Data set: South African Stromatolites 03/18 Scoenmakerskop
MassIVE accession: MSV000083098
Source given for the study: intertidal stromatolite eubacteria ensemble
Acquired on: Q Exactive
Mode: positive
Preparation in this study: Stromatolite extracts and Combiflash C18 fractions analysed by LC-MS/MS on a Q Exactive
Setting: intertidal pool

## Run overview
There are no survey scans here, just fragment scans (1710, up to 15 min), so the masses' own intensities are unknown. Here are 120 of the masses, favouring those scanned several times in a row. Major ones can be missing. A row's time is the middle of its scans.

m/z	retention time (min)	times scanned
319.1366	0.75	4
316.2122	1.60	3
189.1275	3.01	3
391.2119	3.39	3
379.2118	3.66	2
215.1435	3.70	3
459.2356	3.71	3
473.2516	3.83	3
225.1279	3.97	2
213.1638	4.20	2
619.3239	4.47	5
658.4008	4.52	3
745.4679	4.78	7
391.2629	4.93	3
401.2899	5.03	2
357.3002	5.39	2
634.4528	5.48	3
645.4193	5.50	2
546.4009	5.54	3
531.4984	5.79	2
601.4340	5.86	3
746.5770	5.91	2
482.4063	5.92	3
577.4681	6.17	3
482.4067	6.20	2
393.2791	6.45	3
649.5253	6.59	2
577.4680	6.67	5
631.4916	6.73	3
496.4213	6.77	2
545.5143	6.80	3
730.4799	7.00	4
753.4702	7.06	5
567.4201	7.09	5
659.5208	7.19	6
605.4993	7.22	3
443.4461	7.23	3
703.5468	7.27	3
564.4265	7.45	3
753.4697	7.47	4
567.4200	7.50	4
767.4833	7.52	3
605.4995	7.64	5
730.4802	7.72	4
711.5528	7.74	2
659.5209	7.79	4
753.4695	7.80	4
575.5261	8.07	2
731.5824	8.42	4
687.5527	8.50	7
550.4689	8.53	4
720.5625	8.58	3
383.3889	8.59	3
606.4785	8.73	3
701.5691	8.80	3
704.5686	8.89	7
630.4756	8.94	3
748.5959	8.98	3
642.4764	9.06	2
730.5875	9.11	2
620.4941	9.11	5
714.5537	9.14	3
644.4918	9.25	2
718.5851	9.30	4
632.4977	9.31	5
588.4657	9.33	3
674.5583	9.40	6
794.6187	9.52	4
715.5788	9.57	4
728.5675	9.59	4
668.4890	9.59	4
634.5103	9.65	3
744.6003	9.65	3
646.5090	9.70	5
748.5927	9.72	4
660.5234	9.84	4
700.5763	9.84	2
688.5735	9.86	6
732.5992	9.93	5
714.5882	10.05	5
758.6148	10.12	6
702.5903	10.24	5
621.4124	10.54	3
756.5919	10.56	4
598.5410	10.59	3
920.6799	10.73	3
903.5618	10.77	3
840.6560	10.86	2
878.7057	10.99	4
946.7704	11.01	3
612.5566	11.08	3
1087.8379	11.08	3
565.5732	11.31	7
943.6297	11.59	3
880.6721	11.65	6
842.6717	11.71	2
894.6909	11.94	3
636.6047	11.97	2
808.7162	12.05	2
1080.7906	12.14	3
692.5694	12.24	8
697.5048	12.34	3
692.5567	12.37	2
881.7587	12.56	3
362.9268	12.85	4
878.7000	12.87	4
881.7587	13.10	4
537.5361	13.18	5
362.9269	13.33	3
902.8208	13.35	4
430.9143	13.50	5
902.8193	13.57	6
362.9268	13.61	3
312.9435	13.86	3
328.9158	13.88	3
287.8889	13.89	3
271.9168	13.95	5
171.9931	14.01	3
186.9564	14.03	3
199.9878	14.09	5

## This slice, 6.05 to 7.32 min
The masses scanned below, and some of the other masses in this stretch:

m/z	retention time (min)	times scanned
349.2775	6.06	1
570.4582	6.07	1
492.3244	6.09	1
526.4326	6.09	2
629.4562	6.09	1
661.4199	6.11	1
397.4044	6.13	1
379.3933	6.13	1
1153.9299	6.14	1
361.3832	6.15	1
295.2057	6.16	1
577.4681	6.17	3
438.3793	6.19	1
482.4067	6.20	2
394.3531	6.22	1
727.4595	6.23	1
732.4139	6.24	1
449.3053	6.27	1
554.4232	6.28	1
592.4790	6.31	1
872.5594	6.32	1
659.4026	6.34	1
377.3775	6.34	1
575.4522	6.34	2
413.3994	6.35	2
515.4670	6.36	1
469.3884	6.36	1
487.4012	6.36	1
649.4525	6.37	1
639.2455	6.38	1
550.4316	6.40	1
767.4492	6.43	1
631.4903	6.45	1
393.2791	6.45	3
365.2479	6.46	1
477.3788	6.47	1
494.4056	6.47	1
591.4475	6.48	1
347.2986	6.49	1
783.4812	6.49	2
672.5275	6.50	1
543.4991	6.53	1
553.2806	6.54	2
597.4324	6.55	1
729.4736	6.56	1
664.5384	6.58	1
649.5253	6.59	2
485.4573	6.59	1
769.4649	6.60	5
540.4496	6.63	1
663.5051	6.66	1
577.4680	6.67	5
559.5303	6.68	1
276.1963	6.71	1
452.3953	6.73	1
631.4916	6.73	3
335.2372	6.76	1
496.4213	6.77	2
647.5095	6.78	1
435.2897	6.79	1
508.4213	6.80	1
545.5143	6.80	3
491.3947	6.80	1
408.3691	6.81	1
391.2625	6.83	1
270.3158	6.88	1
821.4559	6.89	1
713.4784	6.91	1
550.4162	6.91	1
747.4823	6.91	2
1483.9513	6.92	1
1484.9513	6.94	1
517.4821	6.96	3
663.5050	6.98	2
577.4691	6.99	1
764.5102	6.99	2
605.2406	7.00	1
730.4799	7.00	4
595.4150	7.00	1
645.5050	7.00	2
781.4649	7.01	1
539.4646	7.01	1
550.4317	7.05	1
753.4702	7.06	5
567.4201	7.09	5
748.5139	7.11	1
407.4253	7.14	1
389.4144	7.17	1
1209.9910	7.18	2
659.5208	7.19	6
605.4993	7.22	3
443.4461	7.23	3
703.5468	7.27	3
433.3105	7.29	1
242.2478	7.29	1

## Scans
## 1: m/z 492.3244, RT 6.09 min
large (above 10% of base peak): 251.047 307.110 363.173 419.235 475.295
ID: [M+NH4]+ of C28H43O4P; best candidate, uncertain: bis(2,4-ditert-butylphenyl) hydrogen phosphate, CC(C)(C)c1ccc(OP(=O)(O)Oc2ccc(C(C)(C)C)cc2C(C)(C)C)c(C(C)(C)C)c1. (p = 0.64).
Chance of each structure for C28H43O4P [M+NH4]+:
- bis(2,4-ditert-butylphenyl) hydrogen phosphate, CC(C)(C)c1ccc(OP(=O)(O)Oc2ccc(C(C)(C)C)cc2C(C)(C)C)c(C(C)(C)C)c1 64%
- bis(2,6-ditert-butylphenyl) hydrogen phosphate, CC(C)(C)c1cccc(C(C)(C)C)c1OP(=O)(O)Oc1c(C(C)(C)C)cccc1C(C)(C)C 4%
- bis(3,5-ditert-butylphenyl) hydrogen phosphate, CC(C)(C)c1cc(OP(=O)(O)Oc2cc(C(C)(C)C)cc(C(C)(C)C)c2)cc(C(C)(C)C)c1 3%
- something else 29%
Peaks:
- 419.235 C24H36O4P+
- 363.173 C20H28O4P+
- 307.110 C16H20O4P+
- 251.047 C12H12O4P+

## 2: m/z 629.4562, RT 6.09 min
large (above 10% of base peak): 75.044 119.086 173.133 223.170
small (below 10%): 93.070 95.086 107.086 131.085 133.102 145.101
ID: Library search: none. Tentative formulas, best first: C42H61O4+, score 0.59. The first would be C42H60O4 as [M+H]+. Assuming C42H61O4+: assigned product ions: 223.170 C14H23O2+, 173.133 C13H17+, 145.101 C11H13+, 133.102 C10H13+, 131.085 C10H11+, 119.086 C9H11+, 107.086 C8H11+, 95.086 C7H11+, 93.070 C7H9+, 75.044 C3H7O2+.

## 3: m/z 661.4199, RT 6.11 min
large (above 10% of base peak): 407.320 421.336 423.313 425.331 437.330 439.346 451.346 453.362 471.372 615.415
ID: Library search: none. Tentative formulas, best first: C40H57N2O6+, score 0.11. Precursor loses CH2O2 to 615.415.

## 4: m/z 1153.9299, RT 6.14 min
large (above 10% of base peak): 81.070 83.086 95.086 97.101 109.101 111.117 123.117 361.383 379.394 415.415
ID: Tentative composition C64H129O16+. (p = 0.54).
Peaks:
- 415.415 C26H55O3+
- 379.394 C26H51O+
- 361.383 C26H49+
- 123.117 C9H15+
- 111.117 C8H15+
- 109.101 C8H13+
- 97.101 C7H13+
- 95.086 C7H11+
- 83.086 C6H11+
- 81.070 C6H9+

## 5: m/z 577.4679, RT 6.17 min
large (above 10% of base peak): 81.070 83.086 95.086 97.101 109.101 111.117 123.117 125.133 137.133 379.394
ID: [M+H]+ of C32H64O8; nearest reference C(CCCCCCCCCCCCCCCCCCC(C)O)CCC(O)CCOC1OC(CO)C(O)C(O)C1O, or a close isomer. The spectrum does not place double bonds or branches.
Peaks:
- 379.394 C26H51O+
- 137.133 C10H17+
- 125.133 C9H17+
- 123.117 C9H15+
- 111.117 C8H15+
- 109.101 C8H13+
- 97.101 C7H13+
- 95.086 C7H11+

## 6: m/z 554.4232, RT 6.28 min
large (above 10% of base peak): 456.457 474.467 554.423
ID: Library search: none. Tentative formulas, best first: C32H60NO4S+, score 0.23. Precursor loses SO3 to 474.467.

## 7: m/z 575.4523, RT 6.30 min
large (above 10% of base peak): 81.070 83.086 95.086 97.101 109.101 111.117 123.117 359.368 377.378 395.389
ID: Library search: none. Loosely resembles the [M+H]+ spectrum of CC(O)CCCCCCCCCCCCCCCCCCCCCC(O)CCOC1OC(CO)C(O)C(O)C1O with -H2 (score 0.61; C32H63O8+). Tentative formulas, best first: C32H63O8+, score 0.77. The first would be C32H62O8 as [M+H]+. Assuming C32H63O8+: assigned ions: 395.389 C26H51O2+, 377.378 C26H49O+, 123.117 C9H15+, 111.117 C8H15+, 109.101 C8H13+, 97.101 C7H13+, 95.086 C7H11+, 83.086 C6H11+, 81.070 C6H9+. Precursor loses C6H12O6 to 395.389.

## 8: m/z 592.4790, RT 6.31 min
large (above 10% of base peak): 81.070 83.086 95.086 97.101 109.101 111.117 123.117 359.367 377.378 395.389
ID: Tentative composition C32H66NO8+. (p = 0.61).
Chance of each structure for C32H62O8 [M+NH4]+:
- CC(=O)CCCCCCCCCCCCCCCCCCCCCC(O)CCOC1OC(CO)C(O)C(O)C1O (in silico) 10%
- something else 90%
Peaks:
- 395.389 C26H51O2+
- 123.117 C9H15+
- 111.117 C8H15+
- 109.101 C8H13+
- 97.101 C7H13+
- 95.086 C7H11+
- 83.086 C6H11+
- 81.070 C6H9+

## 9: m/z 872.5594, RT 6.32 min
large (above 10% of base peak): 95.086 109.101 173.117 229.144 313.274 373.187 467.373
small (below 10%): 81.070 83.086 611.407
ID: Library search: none. No confident formula. Small ions: 109.101 C8H13+, 95.086 C7H11+, 83.086 C6H11+, 81.070 C6H9+.

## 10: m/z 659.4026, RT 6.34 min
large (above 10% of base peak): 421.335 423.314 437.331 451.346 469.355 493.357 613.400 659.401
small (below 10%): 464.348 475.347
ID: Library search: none. Tentative formulas, best first: C33H60N2O9P+, score 0.10.

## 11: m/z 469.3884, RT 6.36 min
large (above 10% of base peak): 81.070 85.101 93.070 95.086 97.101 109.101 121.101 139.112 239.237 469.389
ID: Tentative composition C28H53O5+. (p = 0.61).
Peaks:
- 469.389 precursor
- 239.237 C16H31O+
- 139.112 C9H15O+
- 109.101 C8H13+
- 97.101 C7H13+
- 95.086 C7H11+
- 93.070 C7H9+
- 85.101 C6H13+
- 81.070 C6H9+

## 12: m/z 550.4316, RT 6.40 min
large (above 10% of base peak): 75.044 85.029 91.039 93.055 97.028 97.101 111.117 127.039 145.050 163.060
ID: Ion C29H60NO8+, likely [M+NH4]+ of C29H56O8; structure open. (p = 0.88).
Chance of each structure for C29H56O8 [M+NH4]+:
- CC(=CCOCC(O)COC1OC(CO)C(O)C(O)C1O)CCCC(C)CCCC(C)CCCC(C)C (in silico) 16%
- CC(=CCOCC(CO)OC1OC(CO)C(O)C(O)C1O)CCCC(C)CCCC(C)CCCC(C)C (in silico) 4%
- something else 80%
Peaks:
- 163.060 C6H11O5+
- 145.050 C6H9O4+
- 127.039 C6H7O3+
- 111.117 C8H15+
- 97.101 C7H13+
- 97.028 C5H5O2+
- 93.055 C3H9O3+
- 91.039 C3H7O3+
- 85.029 C4H5O2+
- 75.044 C3H7O2+

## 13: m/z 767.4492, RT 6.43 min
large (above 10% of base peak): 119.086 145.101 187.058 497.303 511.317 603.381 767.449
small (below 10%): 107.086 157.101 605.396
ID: Ion C46H64NaO8+, likely [M+Na]+ of C46H64O8; structure open. (p = 0.86).
Peaks:
- 767.449 precursor
- 605.396 C40H54NaO3+
- 603.381 C40H52NaO3+
- 511.317 C33H44NaO3+
- 187.058 C6H12NaO5+
- 157.101 C12H13+
- 145.101 C11H13+
- 119.086 C9H11+
- 107.086 C8H11+

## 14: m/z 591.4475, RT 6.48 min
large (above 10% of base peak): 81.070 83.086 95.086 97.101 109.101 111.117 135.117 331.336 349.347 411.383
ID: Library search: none. Tentative formulas, best first: C32H63O9+, score 0.70; C33H59N4O5+, score 0.10. The first would be C32H62O9 as [M+H]+. Assuming C32H63O9+: assigned ions: 411.383 C26H51O3+, 349.347 C24H45O+, 135.117 C10H15+, 111.117 C8H15+, 109.101 C8H13+, 97.101 C7H13+, 95.086 C7H11+, 83.086 C6H11+, 81.070 C6H9+. Precursor loses C6H12O6 to 411.383.

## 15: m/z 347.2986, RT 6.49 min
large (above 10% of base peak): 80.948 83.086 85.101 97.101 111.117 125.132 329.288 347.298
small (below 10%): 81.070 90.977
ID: Ion C20H43O2S+, likely [M+H]+ of C20H42O2S; structure open. (p = 0.71).
Peaks:
- 347.298 precursor
- 329.288 C20H41OS+
- 125.132 C9H17+
- 111.117 C8H15+
- 97.101 C7H13+
- 85.101 C6H13+
- 83.086 C6H11+
- 81.070 C6H9+

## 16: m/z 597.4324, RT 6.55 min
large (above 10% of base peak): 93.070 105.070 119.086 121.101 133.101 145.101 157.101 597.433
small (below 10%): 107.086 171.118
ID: Tentative composition C41H57O3+. (p = 0.54).
Peaks:
- 597.433 precursor
- 171.118 C13H15+
- 157.101 C12H13+
- 145.101 C11H13+
- 133.101 C10H13+
- 119.086 C9H11+
- 107.086 C8H11+
- 105.070 C8H9+
- 93.070 C7H9+

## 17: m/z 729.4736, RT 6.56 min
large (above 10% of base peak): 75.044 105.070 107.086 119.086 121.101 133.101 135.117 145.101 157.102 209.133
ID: Tentative composition C46H65O7+. (p = 0.81).
Peaks:
- 209.133 C16H17+
- 157.102 C12H13+
- 145.101 C11H13+
- 135.117 C10H15+
- 133.101 C10H13+
- 119.086 C9H11+
- 107.086 C8H11+
- 105.070 C8H9+
- 75.044 C3H7O2+

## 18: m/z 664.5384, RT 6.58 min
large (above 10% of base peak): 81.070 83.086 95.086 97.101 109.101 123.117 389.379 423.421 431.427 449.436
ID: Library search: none. Tentative formulas, best first: C35H75N3O6P+, score 0.32. Small ions: 123.117 C9H15+, 109.101 C8H13+, 97.101 C7H13+, 95.086 C7H11+, 83.086 C6H11+, 81.070 C6H9+.

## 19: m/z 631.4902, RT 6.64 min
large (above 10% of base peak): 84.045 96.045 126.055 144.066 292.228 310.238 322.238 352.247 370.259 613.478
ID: Ion C34H67N2O8+, likely [M+H]+ of C34H66N2O8; structure open. (p = 0.86).
Chance of each structure for C34H66N2O8 [M+H]+:
- CCCCCCCCCCCC(O)CC(=O)NC(C=O)C(NC(=O)CC(O)CCCCCCCCCCC)C(O)C(O)CO 15%
- CCCCCCCCCCCC(O)CC(=O)NC1C(O)OC(CO)C(O)C1NC(=O)CC(O)CCCCCCCCCCC (in silico) 6%
- something else 79%
Peaks:
- 613.478 C34H65N2O7+
- 370.259 C20H36NO5+
- 322.238 C19H32NO3+
- 310.238 C18H32NO3+
- 292.228 C18H30NO2+
- 144.066 C6H10NO3+
- 126.055 C6H8NO2+
- 96.045 C5H6NO+
- 84.045 C4H6NO+

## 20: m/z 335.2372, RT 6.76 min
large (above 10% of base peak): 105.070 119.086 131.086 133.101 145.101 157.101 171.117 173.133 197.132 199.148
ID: Tentative composition C24H31O+. (p = 0.59).
Peaks:
- 199.148 C15H19+
- 197.132 C15H17+
- 173.133 C13H17+
- 171.117 C13H15+
- 157.101 C12H13+
- 145.101 C11H13+
- 133.101 C10H13+
- 131.086 C10H11+
- 119.086 C9H11+
- 105.070 C8H9+

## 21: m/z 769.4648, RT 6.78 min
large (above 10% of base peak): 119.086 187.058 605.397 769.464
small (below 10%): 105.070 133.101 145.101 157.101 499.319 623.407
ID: Ion C46H66NaO8+, likely [M+Na]+ of C46H66O8; structure open. (p = 0.87). Likely class: Prenol lipids.
Peaks:
- 769.464 precursor
- 623.407 C40H56NaO4+
- 605.397 C40H54NaO3+
- 187.058 C6H12NaO5+
- 157.101 C12H13+
- 145.101 C11H13+
- 133.101 C10H13+
- 119.086 C9H11+
- 105.070 C8H9+

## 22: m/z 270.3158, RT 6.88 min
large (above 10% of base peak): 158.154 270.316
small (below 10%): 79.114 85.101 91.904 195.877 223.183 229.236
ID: The ion is C18H40N+.

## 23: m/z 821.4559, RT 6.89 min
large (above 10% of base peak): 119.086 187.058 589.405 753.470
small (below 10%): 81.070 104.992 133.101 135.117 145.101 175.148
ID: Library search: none. No confident formula. Small ions: 145.101 C11H13+, 135.117 C10H15+, 133.101 C10H13+, 119.086 C9H11+, 81.070 C6H9+.

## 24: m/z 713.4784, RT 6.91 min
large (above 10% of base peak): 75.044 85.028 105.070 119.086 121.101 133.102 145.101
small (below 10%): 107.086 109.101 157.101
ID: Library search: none. Tentative formulas, best first: C46H65O6+, score 0.63. The first would be C46H64O6 as [M+H]+. Assuming C46H65O6+: assigned ions: 157.101 C12H13+, 145.101 C11H13+, 133.102 C10H13+, 119.086 C9H11+, 109.101 C8H13+, 107.086 C8H11+, 105.070 C8H9+, 85.028 C4H5O2+, 75.044 C3H7O2+.

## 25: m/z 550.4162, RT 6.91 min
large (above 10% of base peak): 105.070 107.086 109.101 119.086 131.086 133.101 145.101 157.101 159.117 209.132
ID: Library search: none. No confident formula. Small ions: 159.117 C12H15+, 157.101 C12H13+, 145.101 C11H13+, 133.101 C10H13+, 131.086 C10H11+, 119.086 C9H11+, 109.101 C8H13+, 107.086 C8H11+, 105.070 C8H9+.

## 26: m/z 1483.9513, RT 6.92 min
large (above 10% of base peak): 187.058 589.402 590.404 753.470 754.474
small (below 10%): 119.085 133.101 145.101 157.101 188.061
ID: Tentative composition C92H132NaO14+. Another ion of the same compound would help confirm this. Some main peaks are unassigned, so the spectrum may be mixed.

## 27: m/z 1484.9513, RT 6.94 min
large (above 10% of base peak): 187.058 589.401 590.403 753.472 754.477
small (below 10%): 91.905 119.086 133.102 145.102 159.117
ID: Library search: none. No confident formula. Small ions: 159.117 C12H15+, 145.102 C11H13+, 133.102 C10H13+, 119.086 C9H11+.

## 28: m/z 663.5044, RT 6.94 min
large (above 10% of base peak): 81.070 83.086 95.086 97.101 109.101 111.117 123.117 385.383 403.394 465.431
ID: Ion C36H71O10+, likely [M+H]+ of C36H70O10; structure open. (p = 0.79).
Peaks:
- 465.431 C30H57O3+
- 123.117 C9H15+
- 111.117 C8H15+
- 109.101 C8H13+
- 97.101 C7H13+
- 95.086 C7H11+
- 83.086 C6H11+
- 81.070 C6H9+

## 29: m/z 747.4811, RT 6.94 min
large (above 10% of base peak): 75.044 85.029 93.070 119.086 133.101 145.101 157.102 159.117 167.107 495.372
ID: Tentative composition C46H67O8+. (p = 0.59).
Peaks:
- 167.107 C10H15O2+
- 159.117 C12H15+
- 157.102 C12H13+
- 145.101 C11H13+
- 133.101 C10H13+
- 119.086 C9H11+
- 93.070 C7H9+
- 85.029 C4H5O2+
- 75.044 C3H7O2+

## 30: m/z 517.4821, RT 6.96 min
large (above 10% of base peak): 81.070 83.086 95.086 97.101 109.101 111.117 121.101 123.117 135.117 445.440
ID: Ion C31H65O5+, likely [M+H]+ of C31H64O5; structure open. (p = 0.97). Likely class: Fatty Acyls.
Peaks:
- 445.440 C31H57O+
- 135.117 C10H15+
- 123.117 C9H15+
- 111.117 C8H15+
- 109.101 C8H13+
- 97.101 C7H13+
- 95.086 C7H11+
- 83.086 C6H11+
- 81.070 C6H9+

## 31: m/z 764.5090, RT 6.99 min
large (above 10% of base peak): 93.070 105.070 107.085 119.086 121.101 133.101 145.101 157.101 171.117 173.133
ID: Ion C46H70NO8+, likely [M+NH4]+ of C46H66O8; structure open. (p = 0.99).
Peaks:
- 173.133 C13H17+
- 171.117 C13H15+
- 157.101 C12H13+
- 145.101 C11H13+
- 133.101 C10H13+
- 119.086 C9H11+
- 107.085 C8H11+
- 105.070 C8H9+
- 93.070 C7H9+

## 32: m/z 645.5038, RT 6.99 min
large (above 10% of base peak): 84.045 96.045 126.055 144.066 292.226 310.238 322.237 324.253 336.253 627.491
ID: Ion C35H69N2O8+, likely [M+H]+ of C35H68N2O8; structure open. (p = 0.81).
Peaks:
- 336.253 C20H34NO3+
- 324.253 C19H34NO3+
- 322.237 C19H32NO3+
- 310.238 C18H32NO3+
- 292.226 C18H30NO2+
- 144.066 C6H10NO3+
- 126.055 C6H8NO2+
- 96.045 C5H6NO+
- 84.045 C4H6NO+

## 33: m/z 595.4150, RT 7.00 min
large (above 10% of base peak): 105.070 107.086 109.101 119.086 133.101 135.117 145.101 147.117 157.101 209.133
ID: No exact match. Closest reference: Astaxanthin, CC(C=CC=C(C)C=CC1C(C)C(=O)C(=O)CC1(C)C)=CC=CC=C(C)C=CC=C(C)C=CC1C(C)C(=O)C(=O)CC1(C)C ([M+H]+ 597.3938), shifted by -1.9793 (+CH2 -O). Likely C41H54O3, observed as [M+H]+. The link is tentative.
Peaks:
- 209.133 C16H17+
- 157.101 C12H13+
- 147.117 C11H15+
- 145.101 C11H13+
- 135.117 C10H15+
- 133.101 C10H13+
- 119.086 C9H11+
- 109.101 C8H13+
- 107.086 C8H11+
- 105.070 C8H9+

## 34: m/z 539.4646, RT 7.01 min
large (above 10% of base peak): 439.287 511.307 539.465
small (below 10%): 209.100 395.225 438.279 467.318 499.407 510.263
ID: The ion is C31H64NaO5+. Another ion of the same compound would help confirm this.

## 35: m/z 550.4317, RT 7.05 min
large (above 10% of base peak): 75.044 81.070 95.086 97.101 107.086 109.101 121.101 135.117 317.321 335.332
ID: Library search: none. No confident formula. Small ions: 135.117 C10H15+, 109.101 C8H13+, 107.086 C8H11+, 97.101 C7H13+, 95.086 C7H11+, 81.070 C6H9+, 75.044 C3H7O2+.

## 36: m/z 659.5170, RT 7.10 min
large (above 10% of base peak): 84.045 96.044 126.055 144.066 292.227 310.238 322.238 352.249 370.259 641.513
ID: The ion is C36H71N2O8+. (p = 0.96).
Peaks:
- 641.513 C36H69N2O7+
- 370.259 C20H36NO5+
- 352.249 C20H34NO4+
- 322.238 C19H32NO3+
- 310.238 C18H32NO3+
- 292.227 C18H30NO2+
- 144.066 C6H10NO3+
- 126.055 C6H8NO2+
- 96.044 C5H6NO+
- 84.045 C4H6NO+

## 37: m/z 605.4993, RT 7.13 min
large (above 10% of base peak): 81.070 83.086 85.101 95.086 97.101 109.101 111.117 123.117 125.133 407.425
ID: [M+H]+ of C34H68O8; a weak lead is CC(O)CCCCCCCCCCCCCCCCCCCCCCCC(O)CCOC1OC(CO)C(O)C(O)C1O or something close to it. (p = 0.55).
Peaks:
- 407.425 C28H55O+
- 125.133 C9H17+
- 123.117 C9H15+
- 111.117 C8H15+
- 109.101 C8H13+
- 97.101 C7H13+
- 95.086 C7H11+
- 85.101 C6H13+
- 83.086 C6H11+
- 81.070 C6H9+

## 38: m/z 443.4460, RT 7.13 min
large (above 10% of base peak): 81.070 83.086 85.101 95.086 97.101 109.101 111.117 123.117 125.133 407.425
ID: Ion C28H59O3+, likely [M+H]+ of C28H58O3; structure open. (p = 0.99).
Chance of each structure for C28H58O3 [M+H]+:
- octacosane-1,10,28-triol, OCCCCCCCCCCCCCCCCCCC(O)CCCCCCCCCO 17%
- octacosane-1,3,27-triol, CC(O)CCCCCCCCCCCCCCCCCCCCCCCC(O)CCO 6%
- something else 77%
Peaks:
- 407.425 C28H55O+
- 125.133 C9H17+
- 123.117 C9H15+
- 111.117 C8H15+
- 109.101 C8H13+
- 97.101 C7H13+
- 95.086 C7H11+
- 85.101 C6H13+
- 83.086 C6H11+
- 81.070 C6H9+

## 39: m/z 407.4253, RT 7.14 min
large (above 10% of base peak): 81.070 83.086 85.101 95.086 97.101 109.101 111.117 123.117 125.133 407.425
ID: The ion is C28H55O+. (p = 0.97).
Peaks:
- 407.425 precursor
- 125.133 C9H17+
- 123.117 C9H15+
- 111.117 C8H15+
- 109.101 C8H13+
- 97.101 C7H13+
- 95.086 C7H11+
- 85.101 C6H13+
- 83.086 C6H11+
- 81.070 C6H9+

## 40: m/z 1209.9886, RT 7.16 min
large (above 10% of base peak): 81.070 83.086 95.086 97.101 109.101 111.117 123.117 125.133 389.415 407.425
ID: Appears at about the same time as scan 37, and together they fit one molecule, C34H68O8, as [M+H]+ there and [2M+H]+ here. [2M+H]+ of C34H68O8; a weak lead is CC(O)CCCCCCCCCCCCCCCCCCCCCCCC(O)CCOC1OC(CO)C(O)C(O)C1O or something close to it. Another ion of the same compound would help confirm this. (p = 0.50).
Peaks:
- 407.425 C28H55O+
- 389.415 C28H53+
- 125.133 C9H17+
- 123.117 C9H15+
- 111.117 C8H15+
- 109.101 C8H13+
- 97.101 C7H13+
- 95.086 C7H11+
- 83.086 C6H11+
- 81.070 C6H9+

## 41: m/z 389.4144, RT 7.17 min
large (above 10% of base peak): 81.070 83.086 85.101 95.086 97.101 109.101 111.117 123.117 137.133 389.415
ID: Tentative composition C28H53+. (p = 0.65).
Peaks:
- 389.415 precursor
- 137.133 C10H17+
- 123.117 C9H15+
- 111.117 C8H15+
- 109.101 C8H13+
- 97.101 C7H13+
- 95.086 C7H11+
- 85.101 C6H13+
- 83.086 C6H11+
- 81.070 C6H9+

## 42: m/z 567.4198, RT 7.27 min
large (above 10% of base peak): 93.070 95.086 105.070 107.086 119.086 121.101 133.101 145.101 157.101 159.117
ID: The ion is C40H55O2+. (p = 1.00).
Peaks:
- 159.117 C12H15+
- 157.101 C12H13+
- 145.101 C11H13+
- 133.101 C10H13+
- 119.086 C9H11+
- 107.086 C8H11+
- 105.070 C8H9+
- 95.086 C7H11+
- 93.070 C7H9+

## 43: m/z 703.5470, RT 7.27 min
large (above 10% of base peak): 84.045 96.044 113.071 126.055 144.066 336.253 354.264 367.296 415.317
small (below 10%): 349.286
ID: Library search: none. Tentative formulas, best first: C38H75N2O9+, score 0.57. Assuming C38H75N2O9+: fragments: 415.317 C22H43N2O5+, 367.296 C21H39N2O3+, 354.264 C20H36NO4+, 349.286 C21H37N2O2+, 336.253 C20H34NO3+, 144.066 C6H10NO3+, 126.055 C6H8NO2+, 113.071 C5H9N2O+, 96.044 C5H6NO+, 84.045 C4H6NO+.

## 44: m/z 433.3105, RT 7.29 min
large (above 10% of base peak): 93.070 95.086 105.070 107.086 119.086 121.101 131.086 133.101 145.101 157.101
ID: The ion is C30H41O2+. (p = 0.99).
Peaks:
- 157.101 C12H13+
- 145.101 C11H13+
- 133.101 C10H13+
- 131.086 C10H11+
- 119.086 C9H11+
- 107.086 C8H11+
- 105.070 C8H9+
- 95.086 C7H11+
- 93.070 C7H9+

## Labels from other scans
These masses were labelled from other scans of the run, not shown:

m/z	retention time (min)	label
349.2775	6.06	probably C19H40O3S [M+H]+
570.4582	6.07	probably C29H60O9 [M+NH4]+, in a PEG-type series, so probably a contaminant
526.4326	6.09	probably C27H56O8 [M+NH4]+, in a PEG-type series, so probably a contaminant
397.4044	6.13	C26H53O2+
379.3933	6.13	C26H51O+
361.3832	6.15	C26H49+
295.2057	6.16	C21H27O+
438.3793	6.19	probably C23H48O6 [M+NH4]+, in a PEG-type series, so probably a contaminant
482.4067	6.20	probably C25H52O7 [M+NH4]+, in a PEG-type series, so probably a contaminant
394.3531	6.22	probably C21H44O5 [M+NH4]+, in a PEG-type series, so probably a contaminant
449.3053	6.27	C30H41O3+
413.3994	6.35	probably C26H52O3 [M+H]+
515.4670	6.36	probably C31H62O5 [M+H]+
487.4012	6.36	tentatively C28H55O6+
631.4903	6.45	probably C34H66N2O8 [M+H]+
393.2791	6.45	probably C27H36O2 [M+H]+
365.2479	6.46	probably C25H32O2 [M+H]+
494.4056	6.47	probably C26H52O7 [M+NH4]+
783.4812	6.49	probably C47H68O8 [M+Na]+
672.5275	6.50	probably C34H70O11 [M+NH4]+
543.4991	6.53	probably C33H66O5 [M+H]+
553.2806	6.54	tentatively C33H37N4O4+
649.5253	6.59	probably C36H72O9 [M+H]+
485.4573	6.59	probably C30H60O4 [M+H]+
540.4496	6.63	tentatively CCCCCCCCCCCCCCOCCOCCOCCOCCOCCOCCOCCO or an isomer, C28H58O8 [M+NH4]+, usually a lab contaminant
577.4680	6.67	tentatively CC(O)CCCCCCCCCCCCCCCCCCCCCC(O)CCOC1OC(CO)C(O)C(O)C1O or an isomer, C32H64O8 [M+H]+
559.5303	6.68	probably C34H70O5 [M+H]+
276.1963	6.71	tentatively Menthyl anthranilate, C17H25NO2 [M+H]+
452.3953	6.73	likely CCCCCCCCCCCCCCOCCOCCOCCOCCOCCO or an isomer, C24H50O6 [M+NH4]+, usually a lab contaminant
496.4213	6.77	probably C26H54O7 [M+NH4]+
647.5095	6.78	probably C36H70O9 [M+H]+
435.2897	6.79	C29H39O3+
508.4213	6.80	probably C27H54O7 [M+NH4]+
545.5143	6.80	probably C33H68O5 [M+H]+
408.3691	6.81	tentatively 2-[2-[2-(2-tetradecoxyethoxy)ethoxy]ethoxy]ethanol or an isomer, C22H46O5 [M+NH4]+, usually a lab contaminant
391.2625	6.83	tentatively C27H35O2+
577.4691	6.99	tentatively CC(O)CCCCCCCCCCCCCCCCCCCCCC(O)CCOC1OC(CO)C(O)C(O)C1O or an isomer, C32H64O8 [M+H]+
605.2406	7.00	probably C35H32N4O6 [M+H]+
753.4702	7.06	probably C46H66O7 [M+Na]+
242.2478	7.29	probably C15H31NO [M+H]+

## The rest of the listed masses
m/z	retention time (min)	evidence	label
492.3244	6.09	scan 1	tentatively bis(2,4-ditert-butylphenyl) hydrogen phosphate, C28H43O4P [M+NH4]+, usually a lab contaminant
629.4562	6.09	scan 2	unknown
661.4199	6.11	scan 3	unknown
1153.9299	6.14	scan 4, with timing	probably [2M+H]+ of the molecule that gives 577.4681 (C32H64O8)
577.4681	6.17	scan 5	tentatively CC(O)CCCCCCCCCCCCCCCCCCCCCC(O)CCOC1OC(CO)C(O)C(O)C1O or an isomer, C32H64O8 [M+H]+
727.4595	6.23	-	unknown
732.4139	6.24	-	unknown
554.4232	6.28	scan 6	unknown
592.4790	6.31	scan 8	tentatively C32H66NO8+
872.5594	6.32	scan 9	unknown
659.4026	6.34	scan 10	unknown
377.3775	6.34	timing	probably [M+H-2H2O]+ of the molecule that gives 413.3994 (C26H52O3)
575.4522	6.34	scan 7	unknown
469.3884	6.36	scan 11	tentatively C28H53O5+
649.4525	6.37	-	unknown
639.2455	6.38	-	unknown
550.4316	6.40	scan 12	probably C29H56O8 [M+NH4]+
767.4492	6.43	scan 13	probably C46H64O8 [M+Na]+
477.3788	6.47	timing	probably [M+H]+ of the molecule that gives 494.4056 (C26H52O7)
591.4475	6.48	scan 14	unknown
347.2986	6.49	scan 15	probably C20H42O2S [M+H]+
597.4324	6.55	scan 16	tentatively C41H57O3+
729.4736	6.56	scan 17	tentatively C46H65O7+
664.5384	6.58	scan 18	unknown
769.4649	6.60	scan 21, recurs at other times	probably C46H66O8 [M+Na]+ (perhaps background, or a peak's tail)
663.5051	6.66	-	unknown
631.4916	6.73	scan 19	probably C34H66N2O8 [M+H]+
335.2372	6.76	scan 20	tentatively C24H31O+
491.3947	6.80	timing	probably [M+H]+ of the molecule that gives 508.4213 (C27H54O7)
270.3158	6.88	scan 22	probably C18H40N+
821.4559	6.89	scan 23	unknown
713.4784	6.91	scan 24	unknown
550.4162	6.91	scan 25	unknown
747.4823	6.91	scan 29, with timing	probably [M+H]+ of the molecule that gives 764.5102 (C46H66O8)
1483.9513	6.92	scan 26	tentatively C92H132NaO14+ (the spectrum may be mixed)
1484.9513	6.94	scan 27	unknown
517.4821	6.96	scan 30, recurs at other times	probably C31H64O5 [M+H]+ (perhaps background, or a peak's tail)
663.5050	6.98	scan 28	probably C36H70O10 [M+H]+
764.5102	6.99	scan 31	probably C46H66O8 [M+NH4]+
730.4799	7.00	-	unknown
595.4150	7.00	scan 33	probably C41H54O3 [M+H]+
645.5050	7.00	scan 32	probably C35H68N2O8 [M+H]+
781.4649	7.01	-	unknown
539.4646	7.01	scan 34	probably C31H64NaO5+
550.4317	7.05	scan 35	unknown
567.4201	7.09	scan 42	C40H55O2+
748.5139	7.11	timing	probably [M+NH4]+ of the molecule that gives 753.4702 (C46H66O7)
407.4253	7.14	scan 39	C28H55O+
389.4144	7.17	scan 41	tentatively C28H53+
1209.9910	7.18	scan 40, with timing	probably [2M+H]+ of the molecule that gives 605.4993 (C34H68O8)
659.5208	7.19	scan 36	C36H71N2O8+
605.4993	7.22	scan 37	tentatively CC(O)CCCCCCCCCCCCCCCCCCCCCCCC(O)CCOC1OC(CO)C(O)C(O)C1O or an isomer, C34H68O8 [M+H]+
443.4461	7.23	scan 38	probably C28H58O3 [M+H]+
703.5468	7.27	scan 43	unknown
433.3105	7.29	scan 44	C30H41O2+

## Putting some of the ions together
- At 6.17 min, 2 masses probably come from one molecule, tentatively CC(O)CCCCCCCCCCCCCCCCCCCCCC(O)CCOC1OC(CO)C(O)C(O)C1O or an isomer (C32H64O8): 577.4681 [M+H]+ and 1153.9299 [2M+H]+.
- At 6.35 min, 2 masses probably come from one molecule, C26H52O3: 413.3994 [M+H]+ and 377.3775 [M+H-2H2O]+.
- At 6.47 min, 2 masses probably come from one molecule, C26H52O7: 494.4056 [M+NH4]+ and 477.3788 [M+H]+.
- At 6.80 min, 2 masses probably come from one molecule, C27H54O7: 508.4213 [M+NH4]+ and 491.3947 [M+H]+.
- At 6.99 min, 2 masses probably come from one molecule, C46H66O8: 764.5102 [M+NH4]+ and 747.4823 [M+H]+.
- At 7.06 min, 2 masses probably come from one molecule, C46H66O7: 753.4702 [M+Na]+ and 748.5139 [M+NH4]+.
- At 7.22 min, 2 masses probably come from one molecule, tentatively CC(O)CCCCCCCCCCCCCCCCCCCCCCCC(O)CCOC1OC(CO)C(O)C(O)C1O or an isomer (C34H68O8): 605.4993 [M+H]+ and 1209.9910 [2M+H]+.